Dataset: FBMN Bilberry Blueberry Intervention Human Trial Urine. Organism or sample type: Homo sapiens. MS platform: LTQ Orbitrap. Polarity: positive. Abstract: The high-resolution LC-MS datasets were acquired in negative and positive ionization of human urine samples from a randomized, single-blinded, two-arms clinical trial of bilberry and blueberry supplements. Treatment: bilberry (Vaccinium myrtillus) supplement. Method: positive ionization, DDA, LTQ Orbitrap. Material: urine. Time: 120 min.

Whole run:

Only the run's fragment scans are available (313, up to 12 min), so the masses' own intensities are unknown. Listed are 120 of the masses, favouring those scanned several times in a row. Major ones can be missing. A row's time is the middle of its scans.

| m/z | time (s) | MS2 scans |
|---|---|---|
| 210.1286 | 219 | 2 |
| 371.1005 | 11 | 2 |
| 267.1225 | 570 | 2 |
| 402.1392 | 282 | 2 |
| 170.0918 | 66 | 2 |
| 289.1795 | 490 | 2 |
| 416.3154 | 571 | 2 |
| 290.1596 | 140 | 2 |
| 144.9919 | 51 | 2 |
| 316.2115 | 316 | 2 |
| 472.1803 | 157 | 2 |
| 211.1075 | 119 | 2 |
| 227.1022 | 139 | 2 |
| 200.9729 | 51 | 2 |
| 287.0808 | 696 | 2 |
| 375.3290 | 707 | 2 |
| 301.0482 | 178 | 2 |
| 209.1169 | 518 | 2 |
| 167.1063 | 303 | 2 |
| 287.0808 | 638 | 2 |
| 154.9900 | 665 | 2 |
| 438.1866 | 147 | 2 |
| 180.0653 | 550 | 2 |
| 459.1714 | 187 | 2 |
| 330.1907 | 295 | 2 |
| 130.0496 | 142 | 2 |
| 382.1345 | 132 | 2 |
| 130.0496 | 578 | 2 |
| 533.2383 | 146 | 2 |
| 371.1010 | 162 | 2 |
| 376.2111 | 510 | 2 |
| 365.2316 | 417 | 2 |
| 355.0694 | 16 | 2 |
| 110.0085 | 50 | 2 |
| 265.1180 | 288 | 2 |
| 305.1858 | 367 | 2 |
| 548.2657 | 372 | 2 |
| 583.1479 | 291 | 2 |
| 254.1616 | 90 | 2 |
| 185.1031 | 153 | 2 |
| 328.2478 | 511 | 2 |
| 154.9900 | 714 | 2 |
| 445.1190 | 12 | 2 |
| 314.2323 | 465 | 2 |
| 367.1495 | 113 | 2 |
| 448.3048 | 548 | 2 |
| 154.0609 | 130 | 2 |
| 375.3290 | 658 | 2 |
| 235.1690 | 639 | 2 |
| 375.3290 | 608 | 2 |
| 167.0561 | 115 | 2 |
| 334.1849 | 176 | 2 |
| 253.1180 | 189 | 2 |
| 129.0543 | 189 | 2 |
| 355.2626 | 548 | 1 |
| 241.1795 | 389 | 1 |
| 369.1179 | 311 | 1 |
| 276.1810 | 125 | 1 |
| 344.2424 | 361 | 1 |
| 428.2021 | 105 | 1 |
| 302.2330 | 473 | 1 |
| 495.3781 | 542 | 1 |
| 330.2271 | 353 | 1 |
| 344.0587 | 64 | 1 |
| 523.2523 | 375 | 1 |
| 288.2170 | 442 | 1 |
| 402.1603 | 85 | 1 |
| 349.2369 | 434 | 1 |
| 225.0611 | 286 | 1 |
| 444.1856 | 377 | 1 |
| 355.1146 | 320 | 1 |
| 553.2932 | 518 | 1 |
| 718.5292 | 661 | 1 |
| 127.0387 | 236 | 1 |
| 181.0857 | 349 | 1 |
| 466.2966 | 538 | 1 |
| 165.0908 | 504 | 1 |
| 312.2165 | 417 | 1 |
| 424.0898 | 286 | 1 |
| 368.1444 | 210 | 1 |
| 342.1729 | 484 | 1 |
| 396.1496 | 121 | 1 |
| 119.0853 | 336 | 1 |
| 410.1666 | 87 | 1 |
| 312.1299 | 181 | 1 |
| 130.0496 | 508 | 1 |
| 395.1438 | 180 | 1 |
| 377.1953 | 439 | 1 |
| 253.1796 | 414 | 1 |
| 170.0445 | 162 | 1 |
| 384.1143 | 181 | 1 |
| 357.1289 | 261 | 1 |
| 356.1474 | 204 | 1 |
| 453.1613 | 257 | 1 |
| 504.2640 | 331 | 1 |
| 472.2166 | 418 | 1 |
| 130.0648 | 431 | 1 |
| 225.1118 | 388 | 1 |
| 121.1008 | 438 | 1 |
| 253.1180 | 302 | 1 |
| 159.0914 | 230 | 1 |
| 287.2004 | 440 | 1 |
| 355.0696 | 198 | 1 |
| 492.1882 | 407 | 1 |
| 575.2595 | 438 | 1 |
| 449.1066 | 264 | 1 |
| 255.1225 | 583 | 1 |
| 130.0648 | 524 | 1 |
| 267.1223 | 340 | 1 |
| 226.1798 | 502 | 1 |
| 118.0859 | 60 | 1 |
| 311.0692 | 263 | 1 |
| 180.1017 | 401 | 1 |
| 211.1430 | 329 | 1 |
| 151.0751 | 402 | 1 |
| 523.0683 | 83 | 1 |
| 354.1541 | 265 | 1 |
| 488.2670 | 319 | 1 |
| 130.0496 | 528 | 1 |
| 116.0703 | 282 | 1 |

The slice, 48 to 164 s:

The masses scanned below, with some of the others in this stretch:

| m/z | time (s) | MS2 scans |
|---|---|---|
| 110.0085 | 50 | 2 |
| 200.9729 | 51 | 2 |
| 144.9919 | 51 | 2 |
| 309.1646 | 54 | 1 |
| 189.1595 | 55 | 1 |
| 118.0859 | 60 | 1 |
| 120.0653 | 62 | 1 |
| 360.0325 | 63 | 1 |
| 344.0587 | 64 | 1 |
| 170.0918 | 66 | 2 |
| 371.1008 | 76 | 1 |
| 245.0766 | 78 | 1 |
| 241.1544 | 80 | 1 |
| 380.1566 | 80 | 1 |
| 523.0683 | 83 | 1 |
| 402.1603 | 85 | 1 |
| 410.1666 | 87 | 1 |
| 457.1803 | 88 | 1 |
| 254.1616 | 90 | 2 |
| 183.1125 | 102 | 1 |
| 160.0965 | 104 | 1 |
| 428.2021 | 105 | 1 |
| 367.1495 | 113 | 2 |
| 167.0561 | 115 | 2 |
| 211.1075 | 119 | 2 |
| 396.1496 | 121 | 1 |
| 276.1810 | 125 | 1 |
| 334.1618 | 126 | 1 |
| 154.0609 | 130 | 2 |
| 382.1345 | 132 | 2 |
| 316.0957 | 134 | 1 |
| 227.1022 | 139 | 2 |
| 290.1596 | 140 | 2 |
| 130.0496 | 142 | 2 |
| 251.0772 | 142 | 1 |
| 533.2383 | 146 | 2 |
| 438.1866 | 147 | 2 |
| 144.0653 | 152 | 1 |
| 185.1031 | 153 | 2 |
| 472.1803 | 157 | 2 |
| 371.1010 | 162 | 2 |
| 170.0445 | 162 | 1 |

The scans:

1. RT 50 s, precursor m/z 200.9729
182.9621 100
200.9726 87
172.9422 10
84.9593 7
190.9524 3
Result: Likely inorganic or metal-containing ion.

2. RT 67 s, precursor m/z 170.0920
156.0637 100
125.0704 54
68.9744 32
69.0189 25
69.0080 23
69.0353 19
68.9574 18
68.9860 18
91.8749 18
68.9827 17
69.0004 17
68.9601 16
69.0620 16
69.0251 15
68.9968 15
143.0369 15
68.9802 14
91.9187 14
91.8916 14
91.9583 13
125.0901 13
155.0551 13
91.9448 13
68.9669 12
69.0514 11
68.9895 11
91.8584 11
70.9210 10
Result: Neutral losses: CH3NO to 125.0704. Tentative composition C7H12N3O2+. This ion alone may not settle the call. Much of the strong signal is not assigned to this ion.

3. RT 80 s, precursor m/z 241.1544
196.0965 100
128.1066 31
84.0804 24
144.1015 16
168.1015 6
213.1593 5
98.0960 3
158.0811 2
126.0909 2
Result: Ion formula C12H21N2O3+; adduct and structure open.

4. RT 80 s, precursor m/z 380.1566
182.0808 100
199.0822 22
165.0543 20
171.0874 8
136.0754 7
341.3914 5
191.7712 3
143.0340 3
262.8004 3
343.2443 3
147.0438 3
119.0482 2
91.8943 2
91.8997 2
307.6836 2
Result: No annotation.

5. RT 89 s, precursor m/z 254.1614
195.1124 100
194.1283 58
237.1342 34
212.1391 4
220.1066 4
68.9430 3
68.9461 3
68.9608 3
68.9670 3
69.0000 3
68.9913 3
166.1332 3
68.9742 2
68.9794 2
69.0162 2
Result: Neutral losses: NH3 to 237.1342. [M+H]+ of C11H19N5O2; a weak lead is Verpacamide A, NC(N)=NCCCC1NC(=O)C2CCCN2C1=O or something close to it. Class: Carboxylic acids and derivatives.

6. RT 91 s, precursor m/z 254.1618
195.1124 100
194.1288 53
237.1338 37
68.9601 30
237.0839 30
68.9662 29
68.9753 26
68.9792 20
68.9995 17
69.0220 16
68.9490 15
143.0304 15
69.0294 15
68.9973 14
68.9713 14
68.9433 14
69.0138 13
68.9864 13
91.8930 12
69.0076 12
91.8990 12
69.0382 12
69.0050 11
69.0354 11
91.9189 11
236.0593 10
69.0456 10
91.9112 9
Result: Neutral losses: NH3 to 237.1338. Tentative composition C11H20N5O2+. This scan alone may not settle the call. Much of the strong signal is not assigned to this ion.

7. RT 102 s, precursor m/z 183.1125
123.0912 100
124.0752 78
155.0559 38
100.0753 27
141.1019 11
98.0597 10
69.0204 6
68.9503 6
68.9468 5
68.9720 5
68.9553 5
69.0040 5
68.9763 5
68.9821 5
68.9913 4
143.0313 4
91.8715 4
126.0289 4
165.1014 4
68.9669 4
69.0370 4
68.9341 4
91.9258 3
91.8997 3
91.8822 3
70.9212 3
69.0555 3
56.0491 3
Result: Ion formula C9H15N2O2+; adduct and structure open.

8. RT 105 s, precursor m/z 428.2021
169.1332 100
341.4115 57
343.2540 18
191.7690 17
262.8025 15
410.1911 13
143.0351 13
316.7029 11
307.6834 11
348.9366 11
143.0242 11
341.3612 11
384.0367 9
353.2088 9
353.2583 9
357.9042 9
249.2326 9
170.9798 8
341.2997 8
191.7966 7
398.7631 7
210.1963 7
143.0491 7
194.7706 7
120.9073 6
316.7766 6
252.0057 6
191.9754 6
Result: Neutral losses: H2O to 410.1911.

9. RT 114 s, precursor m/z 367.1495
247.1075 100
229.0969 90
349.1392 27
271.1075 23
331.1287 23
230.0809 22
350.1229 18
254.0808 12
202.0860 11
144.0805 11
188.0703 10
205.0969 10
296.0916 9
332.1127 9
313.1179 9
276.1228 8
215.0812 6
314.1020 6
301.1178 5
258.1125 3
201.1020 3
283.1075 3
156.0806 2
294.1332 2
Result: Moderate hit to Tryptophan 2-C-mannoside, NC(Cc1c(C2OC(CO)C(O)C(O)C2O)[nH]c2ccccc12)C(=O)O; C17H22N2O7 as [M+H]+. The formula is firmer than the structure.

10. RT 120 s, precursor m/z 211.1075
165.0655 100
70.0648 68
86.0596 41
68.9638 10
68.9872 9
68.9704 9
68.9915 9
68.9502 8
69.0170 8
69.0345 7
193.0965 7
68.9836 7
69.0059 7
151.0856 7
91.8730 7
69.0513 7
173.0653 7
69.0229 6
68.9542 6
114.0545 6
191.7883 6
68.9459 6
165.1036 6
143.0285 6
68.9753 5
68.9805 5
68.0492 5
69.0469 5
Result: Neutral losses: C2H6O to 165.0655. Peaks explained: 193.0965 C10H13N2O2+, 165.0655 C8H9N2O2+, 86.0596 C4H8NO+, 70.0648 C4H8N+. Likely formula C10H14N2O3 ([M+H]+, ion C10H15N2O3+).
Ranked candidates for C10H14N2O3 [M+H]+: Cyclic-Pro-hyp, O=C1C2CC(O)CN2C(=O)C2CCCN12 38%; O=C(O)C1C=CCN1C(=O)C1CCCN1 (in silico) 3%; other 59%

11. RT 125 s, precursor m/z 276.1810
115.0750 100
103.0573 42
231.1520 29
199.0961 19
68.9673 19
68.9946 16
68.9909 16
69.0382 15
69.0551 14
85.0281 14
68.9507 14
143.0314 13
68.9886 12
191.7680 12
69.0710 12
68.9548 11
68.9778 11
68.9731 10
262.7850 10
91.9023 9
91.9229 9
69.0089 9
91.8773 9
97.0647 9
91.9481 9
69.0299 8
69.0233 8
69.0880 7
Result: Ion formula C13H26NO5+; adduct and structure open. This scan alone may not settle the call. Much of the strong signal is not assigned to this ion.

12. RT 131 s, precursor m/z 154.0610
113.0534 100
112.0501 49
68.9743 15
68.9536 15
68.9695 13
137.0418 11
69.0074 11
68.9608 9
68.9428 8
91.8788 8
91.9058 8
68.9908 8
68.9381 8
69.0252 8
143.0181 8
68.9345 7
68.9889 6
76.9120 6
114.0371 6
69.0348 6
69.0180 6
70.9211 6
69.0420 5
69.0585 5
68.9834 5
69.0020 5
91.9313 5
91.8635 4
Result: Neutral losses: C2H2O to 112.0501. Assigned product ions: 112.0501 C4H6N3O+, 69.0074 C2HN2O+. Likely formula C6H7N3O2 ([M+H]+, ion C6H8N3O2+). Much of the strong signal is not assigned to this ion.

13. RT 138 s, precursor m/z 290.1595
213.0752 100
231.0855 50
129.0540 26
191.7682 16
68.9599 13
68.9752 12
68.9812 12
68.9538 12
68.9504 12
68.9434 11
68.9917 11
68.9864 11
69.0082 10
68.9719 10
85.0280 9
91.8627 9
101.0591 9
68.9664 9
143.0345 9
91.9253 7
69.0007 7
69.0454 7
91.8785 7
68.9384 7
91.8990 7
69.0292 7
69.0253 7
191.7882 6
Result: Ion formula C13H24NO6+; adduct and structure open.

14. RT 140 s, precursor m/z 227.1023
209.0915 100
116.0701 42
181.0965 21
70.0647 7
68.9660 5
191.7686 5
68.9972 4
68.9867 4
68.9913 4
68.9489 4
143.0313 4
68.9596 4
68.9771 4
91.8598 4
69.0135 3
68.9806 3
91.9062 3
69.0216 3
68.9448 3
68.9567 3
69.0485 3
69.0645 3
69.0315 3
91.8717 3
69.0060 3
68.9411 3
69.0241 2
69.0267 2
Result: Neutral losses: H2O to 209.0915, CH2O2 to 181.0965. Fragments: 209.0915 C10H13N2O3+, 181.0965 C9H13N2O2+, 116.0701 C5H10NO2+, 70.0647 C4H8N+. [M+H]+ of C10H14N2O4; a weak lead is PyroGlu-Pro, O=C1CCC(C(=O)N2CCCC2C(=O)O)N1 or something close to it.
Ranked candidates for C10H14N2O4 [M+H]+: PyroGlu-Pro, O=C1CCC(C(=O)N2CCCC2C(=O)O)N1 10%; other 90%

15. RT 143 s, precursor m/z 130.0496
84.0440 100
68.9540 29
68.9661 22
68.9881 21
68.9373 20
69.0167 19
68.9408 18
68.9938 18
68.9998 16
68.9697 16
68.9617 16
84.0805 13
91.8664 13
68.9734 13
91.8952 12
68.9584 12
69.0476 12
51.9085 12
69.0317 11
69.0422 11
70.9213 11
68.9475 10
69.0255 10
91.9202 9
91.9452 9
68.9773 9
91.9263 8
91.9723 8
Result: Neutral losses: CH2O2 to 84.0440. Likely formula C5H7NO3 ([M+H]+, ion C5H8NO3+). Much of the strong signal is not assigned to this ion.

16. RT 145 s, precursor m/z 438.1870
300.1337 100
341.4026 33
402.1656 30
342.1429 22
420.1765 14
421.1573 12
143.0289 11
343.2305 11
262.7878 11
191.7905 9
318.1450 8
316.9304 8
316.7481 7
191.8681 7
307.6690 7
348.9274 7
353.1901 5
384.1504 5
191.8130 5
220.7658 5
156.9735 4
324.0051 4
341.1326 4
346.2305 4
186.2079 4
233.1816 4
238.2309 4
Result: Neutral losses: H2O to 420.1765, 2 H2O to 402.1656. Tentative composition C20H28N3O8+.

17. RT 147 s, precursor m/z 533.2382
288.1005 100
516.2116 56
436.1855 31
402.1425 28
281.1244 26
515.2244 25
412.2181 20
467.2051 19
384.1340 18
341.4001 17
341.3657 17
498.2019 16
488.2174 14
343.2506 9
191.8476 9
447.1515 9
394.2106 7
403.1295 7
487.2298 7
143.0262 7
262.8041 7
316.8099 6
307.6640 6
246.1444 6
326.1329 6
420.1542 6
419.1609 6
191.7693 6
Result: Likely formula C21H36N6O8S ([M+H]+, ion C21H37N6O8S+). Class: Polypeptides.

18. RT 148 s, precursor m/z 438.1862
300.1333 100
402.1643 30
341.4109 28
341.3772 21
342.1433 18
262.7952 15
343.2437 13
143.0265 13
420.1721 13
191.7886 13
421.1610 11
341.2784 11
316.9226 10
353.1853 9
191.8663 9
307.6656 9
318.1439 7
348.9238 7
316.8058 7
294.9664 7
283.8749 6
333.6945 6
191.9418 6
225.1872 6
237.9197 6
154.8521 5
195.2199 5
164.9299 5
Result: Neutral losses: 2 H2O to 402.1643. Formula candidates: C20H28N3O8+ 0.62. The first would be C20H27N3O8 as [M+H]+. Under C20H28N3O8+: assigned ions: 402.1643 C20H24N3O6+, 300.1333 C16H18N3O3+.

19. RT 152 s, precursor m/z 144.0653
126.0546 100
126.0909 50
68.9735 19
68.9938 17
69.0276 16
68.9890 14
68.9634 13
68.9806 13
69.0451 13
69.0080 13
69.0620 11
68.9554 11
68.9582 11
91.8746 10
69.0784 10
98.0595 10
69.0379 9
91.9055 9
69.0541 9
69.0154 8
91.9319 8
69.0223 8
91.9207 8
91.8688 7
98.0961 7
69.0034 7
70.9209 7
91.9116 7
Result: Neutral losses: H2O to 126.0546. Assigned ions: 126.0546 C6H8NO2+, 98.0595 C5H8NO+. Ion formula C6H10NO3+; adduct and structure open. Much of the strong signal is not assigned to this ion.

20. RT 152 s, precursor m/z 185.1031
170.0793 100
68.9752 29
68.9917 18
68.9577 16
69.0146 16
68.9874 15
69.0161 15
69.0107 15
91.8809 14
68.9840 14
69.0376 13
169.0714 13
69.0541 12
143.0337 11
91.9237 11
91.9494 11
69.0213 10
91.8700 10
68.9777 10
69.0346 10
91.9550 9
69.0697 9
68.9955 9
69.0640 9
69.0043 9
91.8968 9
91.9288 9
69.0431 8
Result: Tentative composition C7H13N4O2+. This scan alone may not settle the call. Much of the strong signal is not assigned to this ion.

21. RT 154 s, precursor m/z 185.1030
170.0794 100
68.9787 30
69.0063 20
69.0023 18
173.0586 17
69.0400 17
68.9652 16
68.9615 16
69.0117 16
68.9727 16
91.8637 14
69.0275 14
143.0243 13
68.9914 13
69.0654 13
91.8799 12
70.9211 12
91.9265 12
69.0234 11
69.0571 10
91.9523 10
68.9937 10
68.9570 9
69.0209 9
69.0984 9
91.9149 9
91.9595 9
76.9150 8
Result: Tentative composition C7H13N4O2+. This scan alone may not settle the call. Much of the strong signal is not assigned to this ion.

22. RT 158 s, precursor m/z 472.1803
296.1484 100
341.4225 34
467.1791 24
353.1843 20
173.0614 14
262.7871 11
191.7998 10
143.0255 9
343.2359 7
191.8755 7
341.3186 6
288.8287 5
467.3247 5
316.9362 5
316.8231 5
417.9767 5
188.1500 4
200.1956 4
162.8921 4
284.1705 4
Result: Neutral losses: C6H8O6 to 296.1484. Tentative composition C21H30NO11+. This scan alone may not settle the call.

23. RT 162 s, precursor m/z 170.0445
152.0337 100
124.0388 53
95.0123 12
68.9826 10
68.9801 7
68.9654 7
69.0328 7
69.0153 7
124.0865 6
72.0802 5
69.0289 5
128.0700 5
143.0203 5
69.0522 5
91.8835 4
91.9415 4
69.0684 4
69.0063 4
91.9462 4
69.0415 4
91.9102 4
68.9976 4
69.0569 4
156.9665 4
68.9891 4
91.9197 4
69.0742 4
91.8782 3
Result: Likely formula C7H7NO4 ([M+H]+, ion C7H8NO4+).
Ranked candidates for C7H7NO4 [M+H]+: N-(2-furoyl)glycine, O=C(O)CNC(=O)c1ccco1 24%; 3,5-Dihydroxyanthranilic acid, Nc1c(O)cc(O)cc1C(=O)O 5%; other 71%

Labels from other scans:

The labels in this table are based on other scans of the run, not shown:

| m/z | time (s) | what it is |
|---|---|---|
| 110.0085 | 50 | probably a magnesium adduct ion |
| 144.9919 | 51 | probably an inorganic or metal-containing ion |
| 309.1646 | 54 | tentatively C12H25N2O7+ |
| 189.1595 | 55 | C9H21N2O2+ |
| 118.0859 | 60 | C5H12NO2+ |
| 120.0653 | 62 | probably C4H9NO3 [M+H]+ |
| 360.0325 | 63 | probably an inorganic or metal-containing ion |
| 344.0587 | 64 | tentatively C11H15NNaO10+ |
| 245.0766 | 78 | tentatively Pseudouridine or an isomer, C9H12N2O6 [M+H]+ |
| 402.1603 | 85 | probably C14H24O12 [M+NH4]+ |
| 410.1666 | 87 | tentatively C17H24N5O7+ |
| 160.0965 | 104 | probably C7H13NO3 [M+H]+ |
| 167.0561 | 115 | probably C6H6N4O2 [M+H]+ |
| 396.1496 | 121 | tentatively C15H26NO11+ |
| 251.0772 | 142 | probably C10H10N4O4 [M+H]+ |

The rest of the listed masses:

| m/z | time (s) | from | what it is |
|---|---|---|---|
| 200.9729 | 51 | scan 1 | probably an inorganic or metal-containing ion |
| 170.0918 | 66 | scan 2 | tentatively C7H12N3O2+ (the spectrum may be mixed) |
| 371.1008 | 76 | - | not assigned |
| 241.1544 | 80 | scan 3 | C12H21N2O3+ |
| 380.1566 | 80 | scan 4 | not assigned |
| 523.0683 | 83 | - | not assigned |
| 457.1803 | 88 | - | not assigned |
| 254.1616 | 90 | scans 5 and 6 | tentatively Verpacamide A or an isomer, C11H19N5O2 [M+H]+ |
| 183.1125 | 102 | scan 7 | C9H15N2O2+ |
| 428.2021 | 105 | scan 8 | not assigned |
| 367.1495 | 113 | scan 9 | tentatively Tryptophan 2-C-mannoside or an isomer, C17H22N2O7 [M+H]+ |
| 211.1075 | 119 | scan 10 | probably C10H14N2O3 [M+H]+ |
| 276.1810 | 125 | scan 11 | probably C13H26NO5+ (the spectrum may be mixed) |
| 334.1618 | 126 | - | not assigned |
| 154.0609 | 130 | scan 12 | probably C6H7N3O2 [M+H]+ (the spectrum may be mixed) |
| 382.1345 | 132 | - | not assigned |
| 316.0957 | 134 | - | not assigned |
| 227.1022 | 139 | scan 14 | tentatively PyroGlu-Pro or an isomer, C10H14N2O4 [M+H]+ |
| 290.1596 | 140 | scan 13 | C13H24NO6+ |
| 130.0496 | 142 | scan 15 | probably C5H7NO3 [M+H]+ (the spectrum may be mixed) |
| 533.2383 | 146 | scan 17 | probably C21H36N6O8S [M+H]+ |
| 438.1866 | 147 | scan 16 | tentatively C20H28N3O8+ |
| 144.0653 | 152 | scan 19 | probably C6H10NO3+ (the spectrum may be mixed) |
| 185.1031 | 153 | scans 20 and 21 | tentatively C7H13N4O2+ (the spectrum may be mixed) |
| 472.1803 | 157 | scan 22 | tentatively C21H30NO11+ |
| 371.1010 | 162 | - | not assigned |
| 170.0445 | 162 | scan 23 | probably C7H7NO4 [M+H]+ |